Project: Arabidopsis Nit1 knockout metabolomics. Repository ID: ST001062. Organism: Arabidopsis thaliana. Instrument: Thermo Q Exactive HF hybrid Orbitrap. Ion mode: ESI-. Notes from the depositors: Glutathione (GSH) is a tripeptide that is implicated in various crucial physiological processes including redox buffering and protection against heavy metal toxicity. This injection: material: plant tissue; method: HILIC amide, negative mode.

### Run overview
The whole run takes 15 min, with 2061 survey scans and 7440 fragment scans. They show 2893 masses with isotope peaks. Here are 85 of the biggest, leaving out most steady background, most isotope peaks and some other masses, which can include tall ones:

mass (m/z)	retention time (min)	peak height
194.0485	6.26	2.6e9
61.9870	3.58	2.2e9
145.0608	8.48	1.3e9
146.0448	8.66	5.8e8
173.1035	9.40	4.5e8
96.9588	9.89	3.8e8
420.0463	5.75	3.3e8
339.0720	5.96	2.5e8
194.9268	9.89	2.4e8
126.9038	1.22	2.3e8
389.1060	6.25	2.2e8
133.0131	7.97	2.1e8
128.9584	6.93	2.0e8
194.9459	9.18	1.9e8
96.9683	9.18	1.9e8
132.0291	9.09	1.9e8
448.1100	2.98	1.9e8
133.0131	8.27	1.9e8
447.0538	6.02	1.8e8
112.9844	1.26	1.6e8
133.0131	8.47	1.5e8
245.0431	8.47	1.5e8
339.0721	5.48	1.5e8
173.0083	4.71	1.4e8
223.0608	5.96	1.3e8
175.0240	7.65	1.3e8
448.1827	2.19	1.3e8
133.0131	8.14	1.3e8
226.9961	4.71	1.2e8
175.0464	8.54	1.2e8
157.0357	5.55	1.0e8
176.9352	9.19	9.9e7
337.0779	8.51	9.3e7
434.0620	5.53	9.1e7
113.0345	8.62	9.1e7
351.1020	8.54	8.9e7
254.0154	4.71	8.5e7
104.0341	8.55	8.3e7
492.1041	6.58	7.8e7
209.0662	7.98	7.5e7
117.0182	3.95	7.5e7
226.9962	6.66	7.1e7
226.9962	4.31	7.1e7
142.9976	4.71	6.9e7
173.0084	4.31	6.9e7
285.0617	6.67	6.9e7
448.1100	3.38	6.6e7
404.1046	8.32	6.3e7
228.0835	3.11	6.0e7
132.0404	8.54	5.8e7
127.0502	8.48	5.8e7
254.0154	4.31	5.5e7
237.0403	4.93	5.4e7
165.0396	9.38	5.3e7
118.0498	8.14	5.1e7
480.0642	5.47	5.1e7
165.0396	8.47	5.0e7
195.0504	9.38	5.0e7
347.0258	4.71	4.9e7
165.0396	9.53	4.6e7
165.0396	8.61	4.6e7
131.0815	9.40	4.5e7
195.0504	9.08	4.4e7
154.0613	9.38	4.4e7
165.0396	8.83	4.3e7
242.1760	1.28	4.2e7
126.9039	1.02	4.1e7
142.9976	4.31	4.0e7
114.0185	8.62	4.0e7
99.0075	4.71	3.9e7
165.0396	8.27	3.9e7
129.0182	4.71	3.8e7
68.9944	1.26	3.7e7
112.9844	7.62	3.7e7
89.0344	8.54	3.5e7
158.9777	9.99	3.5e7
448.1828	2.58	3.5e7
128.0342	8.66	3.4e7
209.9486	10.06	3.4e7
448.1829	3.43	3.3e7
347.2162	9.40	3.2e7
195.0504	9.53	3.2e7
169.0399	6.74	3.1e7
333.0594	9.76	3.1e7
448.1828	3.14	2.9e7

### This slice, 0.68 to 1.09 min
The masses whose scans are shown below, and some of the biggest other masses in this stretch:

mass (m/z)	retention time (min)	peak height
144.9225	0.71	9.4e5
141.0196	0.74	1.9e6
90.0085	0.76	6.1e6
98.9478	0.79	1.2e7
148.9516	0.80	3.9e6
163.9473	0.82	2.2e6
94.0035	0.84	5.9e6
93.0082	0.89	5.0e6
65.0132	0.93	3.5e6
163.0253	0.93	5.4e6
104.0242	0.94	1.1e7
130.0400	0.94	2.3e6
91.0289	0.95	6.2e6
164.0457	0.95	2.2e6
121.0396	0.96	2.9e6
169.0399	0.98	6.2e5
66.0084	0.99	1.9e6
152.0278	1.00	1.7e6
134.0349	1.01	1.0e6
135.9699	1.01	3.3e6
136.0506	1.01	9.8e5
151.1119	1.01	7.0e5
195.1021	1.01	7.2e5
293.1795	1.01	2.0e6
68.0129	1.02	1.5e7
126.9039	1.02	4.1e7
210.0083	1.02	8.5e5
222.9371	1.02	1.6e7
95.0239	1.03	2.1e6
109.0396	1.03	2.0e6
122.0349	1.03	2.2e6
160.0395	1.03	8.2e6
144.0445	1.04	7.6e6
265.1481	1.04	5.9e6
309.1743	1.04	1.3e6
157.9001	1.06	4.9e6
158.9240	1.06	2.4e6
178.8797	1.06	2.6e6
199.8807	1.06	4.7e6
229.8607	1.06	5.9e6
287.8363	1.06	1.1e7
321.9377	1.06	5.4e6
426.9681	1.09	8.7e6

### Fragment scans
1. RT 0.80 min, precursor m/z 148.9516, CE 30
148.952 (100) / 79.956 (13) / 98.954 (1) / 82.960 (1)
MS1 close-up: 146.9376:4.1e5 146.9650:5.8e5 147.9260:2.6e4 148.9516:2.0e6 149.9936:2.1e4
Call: [M-H]- of CHF3O3S: Trifluoromethanesulfonic acid, O=S(=O)(O)C(F)(F)F. Class: Organic sulfonic acids and derivatives.
Candidates for CHF3O3S [M-H]-, with the chance of each:
  Trifluoromethanesulfonic acid, O=S(=O)(O)C(F)(F)F: 0.95
  none of these: 0.05
Annotated peaks:
  82.960 FO2S- (CF2O lost)
  98.954 FO3S- (CF2 lost)
  148.952 CF3O3S- precursor

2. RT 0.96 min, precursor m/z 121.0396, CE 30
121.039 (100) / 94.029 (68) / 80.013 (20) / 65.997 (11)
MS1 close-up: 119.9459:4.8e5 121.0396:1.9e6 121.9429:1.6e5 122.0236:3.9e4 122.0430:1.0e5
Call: Ion C6H5N2O-, likely [M-H]- of C6H6N2O; structure open.
Annotated peaks:
  65.997 C3NO- (C3H5N lost)
  80.013 C4H2NO- (C2H3N lost)
  94.029 C5H4NO- (HCN lost)
  121.039 C6H5N2O- precursor

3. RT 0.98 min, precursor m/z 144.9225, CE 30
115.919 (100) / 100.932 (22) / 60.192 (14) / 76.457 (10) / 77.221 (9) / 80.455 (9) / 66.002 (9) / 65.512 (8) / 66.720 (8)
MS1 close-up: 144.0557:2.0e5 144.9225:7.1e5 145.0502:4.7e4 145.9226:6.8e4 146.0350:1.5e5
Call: Likely inorganic or metal-containing ion. This scan alone may not settle the call.

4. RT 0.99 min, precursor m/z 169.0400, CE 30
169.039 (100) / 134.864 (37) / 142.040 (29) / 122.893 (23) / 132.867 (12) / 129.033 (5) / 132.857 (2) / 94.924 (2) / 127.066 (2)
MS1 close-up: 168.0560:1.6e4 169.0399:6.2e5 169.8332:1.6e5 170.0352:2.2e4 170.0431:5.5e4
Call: Best ion formula, uncertain: C10H5N2O-. This ion alone may not settle the call. Much of the strong signal is not assigned to this ion.

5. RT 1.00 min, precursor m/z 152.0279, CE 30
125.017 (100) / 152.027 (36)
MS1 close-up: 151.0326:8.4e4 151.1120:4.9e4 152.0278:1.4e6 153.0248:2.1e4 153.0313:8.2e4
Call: Ion C6H6N3S-, likely [M-H]- of C6H7N3S; structure open.
Annotated peaks:
  125.017 C5H5N2S- (HCN lost)
  152.027 C6H6N3S- precursor

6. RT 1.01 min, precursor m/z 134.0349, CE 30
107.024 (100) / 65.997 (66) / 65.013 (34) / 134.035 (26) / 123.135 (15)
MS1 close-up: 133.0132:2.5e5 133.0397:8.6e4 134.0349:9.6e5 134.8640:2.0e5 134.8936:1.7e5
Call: Ion C6H4N3O-, likely [M-H]- of C6H5N3O; structure open.
Candidates for C6H5N3O [M-H]-, with the chance of each:
  1H-pyrrolo[3,4-c]oxazin-3-imine, N=c1cc2cncc-2[nH]o1: 0.07
  cyclopenta[c][1,2,5]oxadiazol-3-ylmethanimine, N=Cn1onc2cccc1-2: 0.07
  1H-pyrrolo[3,2-c]oxazin-3-imine, N=c1cc2nccc-2[nH]o1: 0.05
  pyrrolo[3,2-c][1,2]oxazol-1-ylmethanimine, N=Cn1occ2nccc1-2: 0.03
  none of these: 0.78
Annotated peaks:
  65.013 C3HN2- (C3H3NO lost)
  65.997 C3NO- (C3H4N2 lost)
  107.024 C5H3N2O- (HCN lost)
  134.035 C6H4N3O- precursor

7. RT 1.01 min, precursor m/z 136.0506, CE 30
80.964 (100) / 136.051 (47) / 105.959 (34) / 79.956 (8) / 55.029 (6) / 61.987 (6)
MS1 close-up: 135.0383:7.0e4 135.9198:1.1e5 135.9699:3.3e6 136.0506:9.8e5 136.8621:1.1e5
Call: Best ion formula, uncertain: C6H6N3O-. The spectrum may be mixed.

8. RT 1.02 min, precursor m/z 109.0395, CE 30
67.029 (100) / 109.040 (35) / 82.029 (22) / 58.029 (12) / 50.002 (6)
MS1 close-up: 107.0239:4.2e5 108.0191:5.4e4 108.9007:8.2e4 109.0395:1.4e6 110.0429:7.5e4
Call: Precursor loses HCN to 82.029, C2H2O to 67.029. By mass alone: 82.029 C4H4NO-, 67.029 C3H3N2-.

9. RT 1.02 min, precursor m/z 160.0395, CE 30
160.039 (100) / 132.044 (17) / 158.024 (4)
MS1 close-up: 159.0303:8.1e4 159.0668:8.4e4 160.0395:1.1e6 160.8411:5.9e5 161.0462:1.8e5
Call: Ion C9H6NO2-, likely [M-H]- of C9H7NO2; structure open. This scan alone may not settle the call.
Annotated peaks:
  132.044 C8H6NO- (CO lost)
  160.039 C9H6NO2- precursor

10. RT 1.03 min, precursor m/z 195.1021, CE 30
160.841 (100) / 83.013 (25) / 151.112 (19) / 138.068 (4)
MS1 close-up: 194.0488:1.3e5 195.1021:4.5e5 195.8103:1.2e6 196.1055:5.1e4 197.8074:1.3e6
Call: Best ion formula, uncertain: C11H15O3-. Much of the strong signal is not assigned to this ion.

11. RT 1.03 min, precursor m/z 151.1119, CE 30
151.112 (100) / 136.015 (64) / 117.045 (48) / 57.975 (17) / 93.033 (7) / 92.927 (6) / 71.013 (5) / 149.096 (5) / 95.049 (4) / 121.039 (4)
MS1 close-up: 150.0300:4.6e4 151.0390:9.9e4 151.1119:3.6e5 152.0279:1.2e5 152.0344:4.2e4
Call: Appears at about the same time as scan 10, which has this ion among its fragments, so it may be a piece formed before the scan. Without that clue: By mass alone: 149.096 C10H13O-.

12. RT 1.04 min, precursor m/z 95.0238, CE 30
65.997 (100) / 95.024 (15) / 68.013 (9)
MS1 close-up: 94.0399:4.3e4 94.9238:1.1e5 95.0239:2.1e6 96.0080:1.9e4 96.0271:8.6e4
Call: Ion C4H3N2O-, likely [M-H]- of C4H4N2O; structure open.
Annotated peaks:
  65.997 C3NO- (CH3N lost)
  68.013 C3H2NO- (HCN lost)
  95.024 C4H3N2O- precursor

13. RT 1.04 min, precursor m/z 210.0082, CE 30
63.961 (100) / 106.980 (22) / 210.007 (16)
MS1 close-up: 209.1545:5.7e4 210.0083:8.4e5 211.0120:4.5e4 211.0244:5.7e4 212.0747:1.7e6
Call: Best ion formula, uncertain: C5H8NO6S-. This scan alone may not settle the call.
Annotated peaks:
  106.980 C2H3O3S-
  210.007 C5H8NO6S- precursor

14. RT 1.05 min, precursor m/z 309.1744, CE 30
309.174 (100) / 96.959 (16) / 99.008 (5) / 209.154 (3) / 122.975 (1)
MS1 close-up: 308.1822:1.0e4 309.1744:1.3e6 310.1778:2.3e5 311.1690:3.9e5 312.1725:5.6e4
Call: Ranked ion formulas (unconfirmed): C14H29O5S-, score 0.77. The first would be C14H30O5S as [M-H]-. If C14H29O5S-: fragments: 122.975 C2H3O4S-, 99.008 C4H3O3-, 96.959 HO4S-.

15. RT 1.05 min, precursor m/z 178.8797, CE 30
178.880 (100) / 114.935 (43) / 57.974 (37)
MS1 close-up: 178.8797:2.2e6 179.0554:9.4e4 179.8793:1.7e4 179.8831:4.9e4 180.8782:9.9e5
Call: Likely inorganic or metal-containing ion. This scan alone may not settle the call.

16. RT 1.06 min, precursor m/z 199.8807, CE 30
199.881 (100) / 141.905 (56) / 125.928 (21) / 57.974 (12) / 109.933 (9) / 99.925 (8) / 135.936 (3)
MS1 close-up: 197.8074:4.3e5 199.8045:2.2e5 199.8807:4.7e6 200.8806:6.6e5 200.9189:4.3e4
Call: Likely inorganic or metal-containing ion.

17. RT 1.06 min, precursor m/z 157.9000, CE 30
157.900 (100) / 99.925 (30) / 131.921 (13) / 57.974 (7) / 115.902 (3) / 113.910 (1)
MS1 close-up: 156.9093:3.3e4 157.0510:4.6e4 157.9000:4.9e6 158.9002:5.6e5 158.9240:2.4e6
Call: Likely inorganic or metal-containing ion.

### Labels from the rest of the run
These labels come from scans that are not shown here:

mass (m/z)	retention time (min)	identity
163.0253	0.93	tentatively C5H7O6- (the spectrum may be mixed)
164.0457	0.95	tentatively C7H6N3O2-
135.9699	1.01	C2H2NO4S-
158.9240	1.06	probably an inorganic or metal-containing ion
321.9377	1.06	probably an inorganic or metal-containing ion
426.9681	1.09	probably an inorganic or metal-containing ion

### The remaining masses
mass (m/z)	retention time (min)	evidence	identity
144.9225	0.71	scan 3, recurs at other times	probably an inorganic or metal-containing ion (perhaps background, or a peak's tail)
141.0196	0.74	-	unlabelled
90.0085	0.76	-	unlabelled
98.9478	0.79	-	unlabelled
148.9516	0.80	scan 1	Trifluoromethanesulfonic acid, CHF3O3S [M-H]-, usually a lab contaminant
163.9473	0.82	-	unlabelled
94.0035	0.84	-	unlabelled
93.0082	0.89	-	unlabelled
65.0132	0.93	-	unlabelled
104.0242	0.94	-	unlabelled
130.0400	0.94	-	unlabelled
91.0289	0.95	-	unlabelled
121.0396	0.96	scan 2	probably C6H6N2O [M-H]-
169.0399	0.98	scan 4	tentatively C10H5N2O- (the spectrum may be mixed)
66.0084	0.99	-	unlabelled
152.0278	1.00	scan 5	probably C6H7N3S [M-H]-
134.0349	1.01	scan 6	probably C6H5N3O [M-H]-
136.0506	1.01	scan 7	tentatively C6H6N3O- (the spectrum may be mixed)
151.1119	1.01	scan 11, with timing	probably an in-source fragment of the molecule that gives 195.1021 (tentatively C11H15O3-)
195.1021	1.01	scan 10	tentatively C11H15O3- (the spectrum may be mixed)
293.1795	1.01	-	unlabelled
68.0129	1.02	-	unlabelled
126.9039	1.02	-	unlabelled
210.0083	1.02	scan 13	tentatively C5H8NO6S-
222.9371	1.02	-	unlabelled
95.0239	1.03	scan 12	probably C4H4N2O [M-H]-
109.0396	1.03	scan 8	unlabelled
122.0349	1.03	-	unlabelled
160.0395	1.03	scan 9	probably C9H7NO2 [M-H]-
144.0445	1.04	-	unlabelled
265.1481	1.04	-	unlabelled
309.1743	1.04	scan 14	unlabelled
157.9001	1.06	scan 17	probably an inorganic or metal-containing ion
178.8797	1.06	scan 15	probably an inorganic or metal-containing ion
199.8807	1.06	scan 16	probably an inorganic or metal-containing ion
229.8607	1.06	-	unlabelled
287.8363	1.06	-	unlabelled